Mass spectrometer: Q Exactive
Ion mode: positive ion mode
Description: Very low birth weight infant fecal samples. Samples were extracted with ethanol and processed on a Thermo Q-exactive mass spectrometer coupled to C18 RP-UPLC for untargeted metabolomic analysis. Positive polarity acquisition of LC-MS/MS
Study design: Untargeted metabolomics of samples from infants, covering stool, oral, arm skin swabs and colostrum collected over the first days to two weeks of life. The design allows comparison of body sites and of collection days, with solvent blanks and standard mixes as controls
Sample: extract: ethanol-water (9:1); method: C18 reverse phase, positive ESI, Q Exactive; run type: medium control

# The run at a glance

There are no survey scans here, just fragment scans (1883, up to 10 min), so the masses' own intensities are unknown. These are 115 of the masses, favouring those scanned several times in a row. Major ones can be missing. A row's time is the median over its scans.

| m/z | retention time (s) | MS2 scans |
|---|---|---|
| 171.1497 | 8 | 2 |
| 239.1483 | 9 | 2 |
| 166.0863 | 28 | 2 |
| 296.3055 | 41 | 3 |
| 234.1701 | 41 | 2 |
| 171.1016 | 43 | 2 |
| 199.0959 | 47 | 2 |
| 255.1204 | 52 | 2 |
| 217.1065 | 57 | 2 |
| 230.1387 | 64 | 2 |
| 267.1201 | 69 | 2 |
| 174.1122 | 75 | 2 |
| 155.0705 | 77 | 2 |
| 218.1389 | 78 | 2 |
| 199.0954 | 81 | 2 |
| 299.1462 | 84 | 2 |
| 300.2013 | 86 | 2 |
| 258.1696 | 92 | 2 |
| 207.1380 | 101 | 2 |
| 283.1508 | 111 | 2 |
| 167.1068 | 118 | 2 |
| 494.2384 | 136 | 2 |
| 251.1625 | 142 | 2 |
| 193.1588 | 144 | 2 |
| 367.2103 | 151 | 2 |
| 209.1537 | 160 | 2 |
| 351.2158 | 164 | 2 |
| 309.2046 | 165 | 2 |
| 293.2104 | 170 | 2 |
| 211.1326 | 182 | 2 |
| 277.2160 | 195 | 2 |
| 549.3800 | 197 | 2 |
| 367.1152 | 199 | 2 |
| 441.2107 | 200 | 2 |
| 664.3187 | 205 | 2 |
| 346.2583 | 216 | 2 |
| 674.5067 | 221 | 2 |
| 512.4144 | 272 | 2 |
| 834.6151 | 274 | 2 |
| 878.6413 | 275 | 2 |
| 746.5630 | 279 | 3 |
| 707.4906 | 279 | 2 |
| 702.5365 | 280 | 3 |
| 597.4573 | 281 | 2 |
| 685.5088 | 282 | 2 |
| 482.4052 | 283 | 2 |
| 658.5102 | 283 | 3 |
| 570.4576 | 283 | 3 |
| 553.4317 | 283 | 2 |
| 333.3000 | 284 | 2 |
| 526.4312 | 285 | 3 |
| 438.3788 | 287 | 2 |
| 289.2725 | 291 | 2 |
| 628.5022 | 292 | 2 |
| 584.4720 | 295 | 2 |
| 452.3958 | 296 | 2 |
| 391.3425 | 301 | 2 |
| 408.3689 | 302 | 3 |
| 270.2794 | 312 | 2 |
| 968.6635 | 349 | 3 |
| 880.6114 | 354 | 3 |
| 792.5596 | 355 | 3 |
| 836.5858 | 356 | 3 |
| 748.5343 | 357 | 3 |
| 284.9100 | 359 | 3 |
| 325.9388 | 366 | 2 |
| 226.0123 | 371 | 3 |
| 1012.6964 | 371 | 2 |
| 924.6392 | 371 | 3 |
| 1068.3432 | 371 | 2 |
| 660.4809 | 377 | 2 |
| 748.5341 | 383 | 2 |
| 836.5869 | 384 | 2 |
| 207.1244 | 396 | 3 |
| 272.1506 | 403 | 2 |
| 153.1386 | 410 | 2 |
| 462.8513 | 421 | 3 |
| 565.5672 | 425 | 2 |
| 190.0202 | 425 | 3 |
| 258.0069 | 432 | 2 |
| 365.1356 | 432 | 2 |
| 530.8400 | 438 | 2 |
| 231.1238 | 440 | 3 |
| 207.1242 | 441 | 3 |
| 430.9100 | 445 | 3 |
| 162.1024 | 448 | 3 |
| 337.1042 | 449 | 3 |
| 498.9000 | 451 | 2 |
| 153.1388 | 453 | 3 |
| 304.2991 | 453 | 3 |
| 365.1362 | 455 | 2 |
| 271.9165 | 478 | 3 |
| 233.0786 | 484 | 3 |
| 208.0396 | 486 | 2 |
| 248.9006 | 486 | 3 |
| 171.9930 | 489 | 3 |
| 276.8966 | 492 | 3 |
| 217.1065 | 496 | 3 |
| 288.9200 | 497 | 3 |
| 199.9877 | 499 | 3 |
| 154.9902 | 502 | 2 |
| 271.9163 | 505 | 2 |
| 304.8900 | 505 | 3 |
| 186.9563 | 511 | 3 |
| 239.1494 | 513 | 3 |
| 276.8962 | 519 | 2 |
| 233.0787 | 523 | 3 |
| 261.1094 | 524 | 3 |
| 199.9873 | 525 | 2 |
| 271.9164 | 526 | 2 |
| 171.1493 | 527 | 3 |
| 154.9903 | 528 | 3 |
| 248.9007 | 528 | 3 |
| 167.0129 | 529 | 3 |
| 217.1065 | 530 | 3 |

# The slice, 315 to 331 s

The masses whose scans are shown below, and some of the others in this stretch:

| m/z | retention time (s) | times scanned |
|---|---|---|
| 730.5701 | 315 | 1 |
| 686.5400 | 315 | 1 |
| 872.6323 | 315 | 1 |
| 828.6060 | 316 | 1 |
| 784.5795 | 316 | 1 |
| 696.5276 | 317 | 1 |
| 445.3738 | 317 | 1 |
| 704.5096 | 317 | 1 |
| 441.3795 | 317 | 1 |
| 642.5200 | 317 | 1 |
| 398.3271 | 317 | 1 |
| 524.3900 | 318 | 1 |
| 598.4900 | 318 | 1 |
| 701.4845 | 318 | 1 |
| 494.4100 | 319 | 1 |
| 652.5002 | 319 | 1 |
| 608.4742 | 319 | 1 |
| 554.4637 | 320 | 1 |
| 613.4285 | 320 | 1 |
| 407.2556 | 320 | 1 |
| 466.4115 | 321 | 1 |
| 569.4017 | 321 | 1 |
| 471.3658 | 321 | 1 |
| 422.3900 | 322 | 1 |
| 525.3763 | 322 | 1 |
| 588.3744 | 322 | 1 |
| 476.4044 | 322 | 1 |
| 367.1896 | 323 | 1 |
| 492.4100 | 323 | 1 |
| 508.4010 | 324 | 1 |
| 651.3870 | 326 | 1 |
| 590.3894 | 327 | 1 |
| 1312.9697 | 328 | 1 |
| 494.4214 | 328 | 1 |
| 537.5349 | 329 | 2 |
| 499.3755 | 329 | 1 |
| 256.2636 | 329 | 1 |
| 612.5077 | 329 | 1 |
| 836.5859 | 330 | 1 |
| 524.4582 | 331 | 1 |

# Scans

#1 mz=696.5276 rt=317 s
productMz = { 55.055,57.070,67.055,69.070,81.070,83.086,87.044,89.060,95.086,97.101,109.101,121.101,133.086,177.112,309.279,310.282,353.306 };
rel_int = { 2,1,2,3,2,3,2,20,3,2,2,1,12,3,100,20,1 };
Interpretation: Tentatively CCCCCCCCC=CCCCCCCCC(=O)OCCOCCOCCOCCOCCOCCOCCOCCOCCO or a related isomer (C36H70O11, [M+NH4]+). (p = 0.65). Likely class: Fatty Acyls.
Peak assignments: 309.279 C20H37O2+ | 133.086 C6H13O3+ | 89.060 C4H9O2+

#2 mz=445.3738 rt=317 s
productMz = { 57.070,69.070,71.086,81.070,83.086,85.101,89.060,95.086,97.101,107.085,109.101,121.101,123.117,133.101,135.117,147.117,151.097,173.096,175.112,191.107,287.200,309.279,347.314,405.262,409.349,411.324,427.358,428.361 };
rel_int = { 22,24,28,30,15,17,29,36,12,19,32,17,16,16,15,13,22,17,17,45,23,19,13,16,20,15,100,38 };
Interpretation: Low-mass fragments fit 147.117 C11H15+, 135.117 C10H15+, 133.101 C10H13+, 123.117 C9H15+, 121.101 C9H13+, 109.101 C8H13+, 107.085 C8H11+, 97.101 C7H13+, 95.086 C7H11+, 89.060 C4H9O2+, 85.101 C6H13+, 83.086 C6H11+, 81.070 C6H9+, 71.086 C5H11+, 69.070 C5H9+, 57.070 C4H9+. Commonly read as 89.060 (polyethylene glycol unit), though other structures fit. No confident formula. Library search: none.

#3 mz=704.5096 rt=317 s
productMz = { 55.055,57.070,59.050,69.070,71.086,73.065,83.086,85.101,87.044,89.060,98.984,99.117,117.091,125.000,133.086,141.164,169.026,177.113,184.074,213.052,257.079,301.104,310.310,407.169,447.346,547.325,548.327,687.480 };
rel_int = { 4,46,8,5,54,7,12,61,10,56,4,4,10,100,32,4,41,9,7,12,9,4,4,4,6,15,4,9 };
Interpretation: Candidate ion formulas, none certain: C33H76N3O8P2+, score 0.50. If C33H76N3O8P2+: fragments: 687.480 C33H73N2O8P2+, 547.325 C23H53N2O8P2+, 184.074 C5H15NO4P+, 169.026 C4H10O5P+, 141.164 C10H21+, 125.000 C2H6O4P+, 117.091 C6H13O2+, 99.117 C7H15+, 98.984 H4O4P+, 87.044 C4H7O2+, 85.101 C6H13+, 83.086 C6H11+, 73.065 C4H9O+, 71.086 C5H11+, 69.070 C5H9+, 59.050 C3H7O+, 57.070 C4H9+. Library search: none.

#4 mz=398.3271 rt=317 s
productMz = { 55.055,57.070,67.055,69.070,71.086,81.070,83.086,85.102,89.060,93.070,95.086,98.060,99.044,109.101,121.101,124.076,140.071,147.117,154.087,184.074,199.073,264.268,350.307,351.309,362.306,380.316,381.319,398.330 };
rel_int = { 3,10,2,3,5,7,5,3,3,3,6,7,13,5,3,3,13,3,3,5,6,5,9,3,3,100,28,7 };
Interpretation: Ion formula C23H44NO4+; adduct and structure open. (p = 0.99).
Peak assignments: 398.330 C23H44NO4+ (precursor) | 380.316 C23H42NO3+ (H2O lost) | 350.307 C22H40NO2+ (CH4O2 lost) | 264.268 C18H34N+ (C5H10O4 lost) | 140.071 C7H10NO2+ | 109.101 C8H13+ | 99.044 C5H7O2+ | 98.060 C5H8NO+ | 95.086 C7H11+ | 83.086 C6H11+ | 81.070 C6H9+ | 71.086 C5H11+ | 57.070 C4H9+

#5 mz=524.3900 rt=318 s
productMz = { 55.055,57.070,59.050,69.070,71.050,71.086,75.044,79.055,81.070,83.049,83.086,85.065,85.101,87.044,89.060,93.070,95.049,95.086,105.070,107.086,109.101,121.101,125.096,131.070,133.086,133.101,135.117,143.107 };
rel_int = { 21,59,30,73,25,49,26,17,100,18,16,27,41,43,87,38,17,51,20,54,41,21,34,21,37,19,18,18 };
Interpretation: Low-mass fragments fit 135.117 C10H15+, 133.101 C10H13+, 133.086 C6H13O3+, 125.096 C8H13O+, 121.101 C9H13+, 109.101 C8H13+, 107.086 C8H11+, 105.070 C8H9+, 95.086 C7H11+, 93.070 C7H9+, 89.060 C4H9O2+, 87.044 C4H7O2+, 85.101 C6H13+, 85.065 C5H9O+, 83.086 C6H11+, 83.049 C5H7O+, 81.070 C6H9+, 79.055 C6H7+, 75.044 C3H7O2+, 71.086 C5H11+, 71.050 C4H7O+, 69.070 C5H9+, 59.050 C3H7O+, 57.070 C4H9+, 55.055 C4H7+. Commonly read as 133.086 (polyethylene glycol unit), 89.060 (polyethylene glycol unit), though other structures fit. No confident formula. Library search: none.

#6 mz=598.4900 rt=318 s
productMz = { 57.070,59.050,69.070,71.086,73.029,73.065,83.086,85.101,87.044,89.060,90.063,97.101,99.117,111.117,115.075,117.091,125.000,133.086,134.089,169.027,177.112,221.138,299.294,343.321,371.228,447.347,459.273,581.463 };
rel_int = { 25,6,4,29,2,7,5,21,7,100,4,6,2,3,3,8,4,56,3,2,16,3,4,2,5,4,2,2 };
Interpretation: Tentatively CCCCCCCCCCCCCCCOCCOCCOCCOCCOCCOCCOCCOCCO or a related isomer (C31H64O9, [M+NH4]+). (p = 0.64). Likely class: Organooxygen compounds.
Peak assignments: 371.228 C16H35O9+ | 117.091 C6H13O2+ | 97.101 C7H13+ | 87.044 C4H7O2+ | 85.101 C6H13+ | 83.086 C6H11+ | 73.065 C4H9O+ | 71.086 C5H11+ | 59.050 C3H7O+ | 57.070 C4H9+

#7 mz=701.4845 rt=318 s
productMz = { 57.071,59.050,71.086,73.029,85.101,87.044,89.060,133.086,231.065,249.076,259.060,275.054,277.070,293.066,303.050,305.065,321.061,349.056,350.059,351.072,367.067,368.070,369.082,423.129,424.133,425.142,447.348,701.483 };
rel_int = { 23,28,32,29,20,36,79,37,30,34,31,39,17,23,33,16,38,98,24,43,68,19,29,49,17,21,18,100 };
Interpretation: Appears at about the same time as scan 1, and the two masses fit one molecule, C36H70O11, as [M+NH4]+ there and [M+Na]+ here. That would make the ion C36H70NaO11+.

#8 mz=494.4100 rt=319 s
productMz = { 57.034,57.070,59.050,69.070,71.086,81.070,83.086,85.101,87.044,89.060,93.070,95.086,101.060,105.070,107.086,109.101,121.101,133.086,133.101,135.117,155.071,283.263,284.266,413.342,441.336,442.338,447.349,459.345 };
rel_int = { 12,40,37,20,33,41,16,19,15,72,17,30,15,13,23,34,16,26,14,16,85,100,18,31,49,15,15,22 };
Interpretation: Low-mass fragments fit 155.071 C8H11O3+, 135.117 C10H15+, 133.101 C10H13+, 133.086 C6H13O3+, 121.101 C9H13+, 109.101 C8H13+, 107.086 C8H11+, 105.070 C8H9+, 101.060 C5H9O2+, 95.086 C7H11+, 93.070 C7H9+, 89.060 C4H9O2+, 87.044 C4H7O2+, 85.101 C6H13+, 83.086 C6H11+, 81.070 C6H9+, 71.086 C5H11+, 69.070 C5H9+, 59.050 C3H7O+, 57.070 C4H9+, 57.034 C3H5O+. Commonly read as 133.086 (polyethylene glycol unit), 89.060 (polyethylene glycol unit), though other structures fit. No confident formula. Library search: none.

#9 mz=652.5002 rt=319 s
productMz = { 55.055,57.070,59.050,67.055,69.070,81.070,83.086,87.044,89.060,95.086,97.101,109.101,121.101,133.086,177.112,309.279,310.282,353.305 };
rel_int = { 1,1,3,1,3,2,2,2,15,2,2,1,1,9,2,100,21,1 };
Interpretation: Tentatively CCCCCCCCC=CCCCCCCCC(=O)OCCOCCOCCOCCOCCOCCOCCOCCO or a related isomer (C34H66O10, [M+NH4]+). (p = 0.59). Likely class: Fatty Acyls.
Peak assignments: 309.279 C20H37O2+

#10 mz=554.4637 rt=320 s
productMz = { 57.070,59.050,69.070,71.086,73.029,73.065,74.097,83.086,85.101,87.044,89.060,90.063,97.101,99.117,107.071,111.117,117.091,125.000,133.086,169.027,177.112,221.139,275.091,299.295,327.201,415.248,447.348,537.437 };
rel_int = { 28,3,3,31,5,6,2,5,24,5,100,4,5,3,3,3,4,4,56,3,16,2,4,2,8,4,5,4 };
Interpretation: Ion C29H64NO8+, likely [M+NH4]+ of C29H60O8; structure open. (p = 0.87).
Peak assignments: 537.437 C29H61O8+ (NH3 lost) | 327.201 C14H31O8+ | 117.091 C6H13O2+ | 97.101 C7H13+ | 87.044 C4H7O2+ | 85.101 C6H13+ | 83.086 C6H11+ | 73.065 C4H9O+ | 73.029 C3H5O2+ | 71.086 C5H11+ | 57.070 C4H9+

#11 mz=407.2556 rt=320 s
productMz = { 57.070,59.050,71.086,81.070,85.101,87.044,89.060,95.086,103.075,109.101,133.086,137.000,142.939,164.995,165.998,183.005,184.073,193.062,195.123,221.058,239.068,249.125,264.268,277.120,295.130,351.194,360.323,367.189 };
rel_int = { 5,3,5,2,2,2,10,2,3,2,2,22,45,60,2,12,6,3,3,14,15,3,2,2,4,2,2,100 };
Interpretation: Low-mass fragments fit 89.060 C4H9O2+, 71.086 C5H11+. No confident formula. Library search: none.

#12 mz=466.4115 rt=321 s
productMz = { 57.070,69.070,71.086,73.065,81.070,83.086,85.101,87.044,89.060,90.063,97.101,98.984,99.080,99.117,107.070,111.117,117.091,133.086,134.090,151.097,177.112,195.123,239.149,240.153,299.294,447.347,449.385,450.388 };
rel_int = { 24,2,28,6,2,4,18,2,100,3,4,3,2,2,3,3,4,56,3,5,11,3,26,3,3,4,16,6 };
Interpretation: Tentatively CCCCCCCCCCCCCCCOCCOCCOCCOCCOCCO or a related isomer (C25H52O6, [M+NH4]+). (p = 0.54). Likely class: Organooxygen compounds.
Peak assignments: 449.385 C25H53O6+ (NH3 lost) | 239.149 C10H23O6+ | 151.097 C6H15O4+ | 97.101 C7H13+ | 85.101 C6H13+ | 73.065 C4H9O+ | 71.086 C5H11+ | 57.070 C4H9+

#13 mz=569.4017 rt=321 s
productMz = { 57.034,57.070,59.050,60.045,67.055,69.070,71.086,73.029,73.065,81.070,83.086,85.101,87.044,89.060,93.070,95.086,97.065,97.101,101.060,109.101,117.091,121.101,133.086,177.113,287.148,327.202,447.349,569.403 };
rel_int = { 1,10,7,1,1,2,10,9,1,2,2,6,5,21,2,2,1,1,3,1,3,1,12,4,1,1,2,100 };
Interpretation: Tentatively CCCCCCCCC=CCCCCCCCC(=O)OCCOCCOCCOCCOCCOCCO or a related isomer (C30H58O8, [M+Na]+). Another ion of the same compound would help confirm this. (p = 0.50).
Peak assignments: 569.403 C30H58NaO8+ (precursor) | 447.349 C28H47O4+ | 327.202 C14H31O8+ | 117.091 C6H13O2+ | 101.060 C5H9O2+ | 97.101 C7H13+ | 95.086 C7H11+ | 93.070 C7H9+ | 87.044 C4H7O2+ | 85.101 C6H13+ | 83.086 C6H11+ | 81.070 C6H9+ | 73.029 C3H5O2+ | 71.086 C5H11+ | 69.070 C5H9+ | 59.050 C3H7O+ | 57.070 C4H9+

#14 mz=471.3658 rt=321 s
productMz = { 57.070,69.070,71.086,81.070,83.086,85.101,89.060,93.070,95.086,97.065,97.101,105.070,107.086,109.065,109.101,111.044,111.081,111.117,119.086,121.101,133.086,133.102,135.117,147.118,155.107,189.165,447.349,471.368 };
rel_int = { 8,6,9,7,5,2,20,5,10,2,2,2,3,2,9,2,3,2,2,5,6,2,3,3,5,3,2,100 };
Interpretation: Elutes with scan 12, and the two masses fit one molecule, C25H52O6, as [M+NH4]+ there and [M+Na]+ here. Going by this scan only: Ion formula probably C27H51O6+. Another ion of the same compound would help confirm this. (p = 0.75).
Peak assignments: 471.368 C27H51O6+ (precursor) | 155.107 C9H15O2+ | 147.118 C11H15+ | 135.117 C10H15+ | 133.102 C10H13+ | 121.101 C9H13+ | 119.086 C9H11+ | 111.117 C8H15+ | 111.081 C7H11O+ | 111.044 C6H7O2+ | 109.101 C8H13+ | 109.065 C7H9O+ | 107.086 C8H11+ | 105.070 C8H9+ | 97.101 C7H13+ | 97.065 C6H9O+ | 95.086 C7H11+ | 93.070 C7H9+ | 85.101 C6H13+ | 83.086 C6H11+ | 81.070 C6H9+ | 71.086 C5H11+ | 69.070 C5H9+ | 57.070 C4H9+

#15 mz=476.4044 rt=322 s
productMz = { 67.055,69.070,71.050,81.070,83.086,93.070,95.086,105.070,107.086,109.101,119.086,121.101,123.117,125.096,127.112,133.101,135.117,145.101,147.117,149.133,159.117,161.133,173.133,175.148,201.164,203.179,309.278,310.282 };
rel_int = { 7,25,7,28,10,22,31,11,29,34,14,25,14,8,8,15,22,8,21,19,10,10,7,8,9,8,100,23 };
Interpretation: Low-mass fragments fit 173.133 C13H17+, 161.133 C12H17+, 159.117 C12H15+, 149.133 C11H17+, 147.117 C11H15+, 145.101 C11H13+, 135.117 C10H15+, 133.101 C10H13+, 125.096 C8H13O+, 123.117 C9H15+, 121.101 C9H13+, 119.086 C9H11+, 109.101 C8H13+, 107.086 C8H11+, 105.070 C8H9+, 95.086 C7H11+, 93.070 C7H9+, 83.086 C6H11+, 81.070 C6H9+, 71.050 C4H7O+, 69.070 C5H9+, 67.055 C5H7+. No confident formula. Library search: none.

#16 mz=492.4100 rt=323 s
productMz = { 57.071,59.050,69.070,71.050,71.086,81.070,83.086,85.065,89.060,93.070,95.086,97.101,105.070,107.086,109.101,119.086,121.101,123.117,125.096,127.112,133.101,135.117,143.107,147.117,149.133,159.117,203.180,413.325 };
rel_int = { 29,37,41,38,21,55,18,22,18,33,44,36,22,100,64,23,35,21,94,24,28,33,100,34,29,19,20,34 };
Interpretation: Low-mass fragments fit 159.117 C12H15+, 149.133 C11H17+, 147.117 C11H15+, 143.107 C8H15O2+, 135.117 C10H15+, 133.101 C10H13+, 127.112 C8H15O+, 125.096 C8H13O+, 123.117 C9H15+, 121.101 C9H13+, 119.086 C9H11+, 109.101 C8H13+, 107.086 C8H11+, 105.070 C8H9+, 97.101 C7H13+, 95.086 C7H11+, 93.070 C7H9+, 89.060 C4H9O2+, 85.065 C5H9O+, 83.086 C6H11+, 81.070 C6H9+, 71.086 C5H11+, 71.050 C4H7O+, 69.070 C5H9+, 59.050 C3H7O+, 57.071 C4H9+. Commonly read as 89.060 (polyethylene glycol unit), though other structures fit. No confident formula. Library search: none.

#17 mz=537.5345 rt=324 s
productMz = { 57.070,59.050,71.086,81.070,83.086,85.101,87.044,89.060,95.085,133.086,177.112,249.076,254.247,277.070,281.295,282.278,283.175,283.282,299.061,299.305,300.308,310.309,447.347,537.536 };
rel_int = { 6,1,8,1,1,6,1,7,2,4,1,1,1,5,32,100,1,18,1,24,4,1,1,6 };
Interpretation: Tentatively N-[2-(hexadecanoylamino)ethyl]hexadecanamide, CCCCCCCCCCCCCCCC(=O)NCCNC(=O)CCCCCCCCCCCCCCC or a related isomer (C34H68N2O2, [M+H]+). (p = 0.66). Likely class: Fatty Acyls.
Peak assignments: 537.536 C34H69N2O2+ (precursor) | 299.305 C18H39N2O+ | 282.278 C18H36NO+ | 281.295 C18H37N2+ | 85.101 C6H13+ | 71.086 C5H11+ | 57.070 C4H9+

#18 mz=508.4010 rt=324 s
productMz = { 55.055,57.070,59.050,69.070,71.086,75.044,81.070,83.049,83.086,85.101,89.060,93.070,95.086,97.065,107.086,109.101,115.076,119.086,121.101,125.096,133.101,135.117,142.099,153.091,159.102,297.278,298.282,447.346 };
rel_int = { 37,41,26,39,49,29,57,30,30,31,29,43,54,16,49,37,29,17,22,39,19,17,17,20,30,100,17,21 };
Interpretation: Ion formula probably C30H54NO5+. (p = 0.69).
Peak assignments: 447.346 C28H47O4+ (C2H7NO lost) | 297.278 C19H37O2+ | 159.102 C8H15O3+ | 153.091 C9H13O2+ | 135.117 C10H15+ | 133.101 C10H13+ | 125.096 C8H13O+ | 121.101 C9H13+ | 119.086 C9H11+ | 115.076 C6H11O2+ | 109.101 C8H13+ | 107.086 C8H11+ | 97.065 C6H9O+ | 95.086 C7H11+ | 93.070 C7H9+ | 85.101 C6H13+ | 83.086 C6H11+ | 83.049 C5H7O+ | 81.070 C6H9+ | 75.044 C3H7O2+ | 71.086 C5H11+ | 69.070 C5H9+ | 59.050 C3H7O+ | 57.070 C4H9+ | 55.055 C4H7+

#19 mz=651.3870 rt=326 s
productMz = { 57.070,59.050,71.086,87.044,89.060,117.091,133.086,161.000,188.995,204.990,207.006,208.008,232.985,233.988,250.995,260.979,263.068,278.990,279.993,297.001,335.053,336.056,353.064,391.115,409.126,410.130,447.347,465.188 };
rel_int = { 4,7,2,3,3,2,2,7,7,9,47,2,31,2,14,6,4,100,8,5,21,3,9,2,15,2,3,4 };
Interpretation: Low-mass fragments fit 59.050 C3H7O+. Candidate ion formulas, none certain: C32H60O11P+, score 0.16. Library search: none.

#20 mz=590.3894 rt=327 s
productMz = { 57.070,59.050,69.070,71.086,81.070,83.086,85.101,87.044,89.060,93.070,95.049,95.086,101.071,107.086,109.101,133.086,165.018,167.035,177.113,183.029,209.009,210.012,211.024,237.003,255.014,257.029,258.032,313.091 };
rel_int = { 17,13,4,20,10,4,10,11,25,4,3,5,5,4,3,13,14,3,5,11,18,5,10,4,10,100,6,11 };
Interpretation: Low-mass fragments fit 101.071 C4H9N2O+, 89.060 C4H9O2+, 87.044 C4H7O2+, 85.101 C6H13+, 81.070 C6H9+, 71.086 C5H11+, 59.050 C3H7O+, 57.070 C4H9+. Commonly read as 89.060 (polyethylene glycol unit), though other structures fit. No confident formula. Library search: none.

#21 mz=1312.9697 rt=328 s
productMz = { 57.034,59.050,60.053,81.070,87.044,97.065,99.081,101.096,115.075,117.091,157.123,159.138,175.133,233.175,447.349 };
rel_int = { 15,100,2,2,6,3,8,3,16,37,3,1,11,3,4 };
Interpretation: Ion formula probably C66H138NO23+. (p = 0.54).
Structure candidates for C66H134O23 [M+NH4]+, most likely first: 0.18 CC(O)COC(C)COC(C)COC(C)COC(C)COC(C)COC(C)COC(C)COC(C)COC(C)COC(C)COC(C)COC(C)COC(C)COC(C)COC(C)COC(C)COC(C)COC(C)COC(C)COC(C)COC(C)CO | 0.82 other
Peak assignments: 447.349 C28H47O4+ | 175.133 C9H19O3+ | 117.091 C6H13O2+ | 115.075 C6H11O2+ | 99.081 C6H11O+ | 87.044 C4H7O2+ | 59.050 C3H7O+ | 57.034 C3H5O+

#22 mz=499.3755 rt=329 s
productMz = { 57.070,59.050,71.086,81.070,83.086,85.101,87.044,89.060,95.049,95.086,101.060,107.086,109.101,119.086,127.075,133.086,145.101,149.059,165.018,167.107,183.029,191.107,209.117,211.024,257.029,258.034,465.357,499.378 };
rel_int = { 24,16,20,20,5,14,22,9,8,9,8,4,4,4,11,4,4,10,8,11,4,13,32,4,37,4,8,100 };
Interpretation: Low-mass fragments fit 145.101 C11H13+, 133.086 C6H13O3+, 119.086 C9H11+, 109.101 C8H13+, 107.086 C8H11+, 95.086 C7H11+, 89.060 C4H9O2+, 87.044 C4H7O2+, 85.101 C6H13+, 83.086 C6H11+, 81.070 C6H9+, 71.086 C5H11+, 59.050 C3H7O+, 57.070 C4H9+. Commonly read as 89.060 (polyethylene glycol unit), though other structures fit. No confident formula. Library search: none.

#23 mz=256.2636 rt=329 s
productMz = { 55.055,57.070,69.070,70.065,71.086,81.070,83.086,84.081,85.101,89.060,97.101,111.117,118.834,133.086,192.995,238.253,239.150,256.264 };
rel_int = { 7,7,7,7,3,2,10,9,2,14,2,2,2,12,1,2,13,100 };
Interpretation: Ion C16H34NO+, likely [M+H]+ of C16H33NO; structure open. (p = 0.71).
Peak assignments: 256.264 C16H34NO+ (precursor) | 238.253 C16H32N+ (H2O lost) | 111.117 C8H15+ (C8H19NO lost) | 97.101 C7H13+ (C9H21NO lost) | 85.101 C6H13+ (C10H21NO lost) | 84.081 C5H10N+ (C11H24O lost) | 83.086 C6H11+ (C10H23NO lost) | 81.070 C6H9+ | 71.086 C5H11+ (C11H23NO lost) | 70.065 C4H8N+ (C12H26O lost) | 69.070 C5H9+ (C11H25NO lost) | 57.070 C4H9+ (C12H25NO lost) | 55.055 C4H7+

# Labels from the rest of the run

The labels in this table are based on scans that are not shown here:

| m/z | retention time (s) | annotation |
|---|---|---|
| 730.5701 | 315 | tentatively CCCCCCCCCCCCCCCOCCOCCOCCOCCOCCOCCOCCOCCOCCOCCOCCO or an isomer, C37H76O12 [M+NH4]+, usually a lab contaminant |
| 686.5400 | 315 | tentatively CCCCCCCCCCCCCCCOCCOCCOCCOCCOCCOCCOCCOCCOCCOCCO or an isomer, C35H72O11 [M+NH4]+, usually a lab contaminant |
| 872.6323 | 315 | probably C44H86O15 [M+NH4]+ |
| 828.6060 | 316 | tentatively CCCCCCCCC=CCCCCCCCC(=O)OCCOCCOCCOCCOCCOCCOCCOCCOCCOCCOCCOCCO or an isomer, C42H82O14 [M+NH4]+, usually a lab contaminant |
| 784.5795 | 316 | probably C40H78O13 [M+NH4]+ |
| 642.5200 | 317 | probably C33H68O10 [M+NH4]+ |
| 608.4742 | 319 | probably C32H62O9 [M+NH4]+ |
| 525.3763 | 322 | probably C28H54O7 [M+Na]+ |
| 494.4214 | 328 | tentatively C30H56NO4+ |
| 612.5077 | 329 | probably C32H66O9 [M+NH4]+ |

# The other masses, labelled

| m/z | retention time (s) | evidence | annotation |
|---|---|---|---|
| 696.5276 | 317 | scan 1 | tentatively CCCCCCCCC=CCCCCCCCC(=O)OCCOCCOCCOCCOCCOCCOCCOCCOCCO or an isomer, C36H70O11 [M+NH4]+, usually a lab contaminant |
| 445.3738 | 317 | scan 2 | no label |
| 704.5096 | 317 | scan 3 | no label |
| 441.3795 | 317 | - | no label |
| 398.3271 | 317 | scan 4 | C23H44NO4+ |
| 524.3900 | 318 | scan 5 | no label |
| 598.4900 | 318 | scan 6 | tentatively CCCCCCCCCCCCCCCOCCOCCOCCOCCOCCOCCOCCOCCO or an isomer, C31H64O9 [M+NH4]+, usually a lab contaminant |
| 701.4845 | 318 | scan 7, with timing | probably [M+Na]+ of the molecule that gives 696.5276 (C36H70O11), usually a lab contaminant |
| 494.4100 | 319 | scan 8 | no label |
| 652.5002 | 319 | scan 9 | tentatively CCCCCCCCC=CCCCCCCCC(=O)OCCOCCOCCOCCOCCOCCOCCOCCO or an isomer, C34H66O10 [M+NH4]+, usually a lab contaminant |
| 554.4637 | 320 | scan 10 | probably C29H60O8 [M+NH4]+ |
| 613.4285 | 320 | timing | probably [M+Na]+ of the molecule that gives 608.4742 (C32H62O9) |
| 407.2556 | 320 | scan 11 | no label |
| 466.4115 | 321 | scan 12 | tentatively CCCCCCCCCCCCCCCOCCOCCOCCOCCOCCO or an isomer, C25H52O6 [M+NH4]+, usually a lab contaminant |
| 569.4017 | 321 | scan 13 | tentatively CCCCCCCCC=CCCCCCCCC(=O)OCCOCCOCCOCCOCCOCCO or an isomer, C30H58O8 [M+Na]+, usually a lab contaminant |
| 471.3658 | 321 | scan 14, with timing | tentatively C27H51O6+, though it may just be [M+Na]+ of the molecule that gives 466.4115 (tentatively CCCCCCCCCCCCCCCOCCOCCOCCOCCOCCO or an isomer), usually a lab contaminant |
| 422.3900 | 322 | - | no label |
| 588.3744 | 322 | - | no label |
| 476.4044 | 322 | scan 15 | no label |
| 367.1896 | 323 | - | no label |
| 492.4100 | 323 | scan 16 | no label |
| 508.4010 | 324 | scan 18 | tentatively C30H54NO5+ |
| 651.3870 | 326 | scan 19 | no label |
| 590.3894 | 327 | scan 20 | no label |
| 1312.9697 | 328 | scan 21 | tentatively C66H138NO23+ |
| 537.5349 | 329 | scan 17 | tentatively N-[2-(hexadecanoylamino)ethyl]hexadecanamide or an isomer, C34H68N2O2 [M+H]+, usually a lab contaminant |
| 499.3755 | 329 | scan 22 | no label |
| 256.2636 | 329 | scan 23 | probably C16H33NO [M+H]+ |
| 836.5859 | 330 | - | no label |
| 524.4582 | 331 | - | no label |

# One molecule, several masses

- At 317 s, 2 masses probably come from one molecule, tentatively CCCCCCCCC=CCCCCCCCC(=O)OCCOCCOCCOCCOCCOCCOCCOCCOCCO or an isomer (C36H70O11), usually a lab contaminant: 696.5276 [M+NH4]+ and 701.4845 [M+Na]+.
- At 319 s, 2 masses probably come from one molecule, C32H62O9: 608.4742 [M+NH4]+ and 613.4285 [M+Na]+.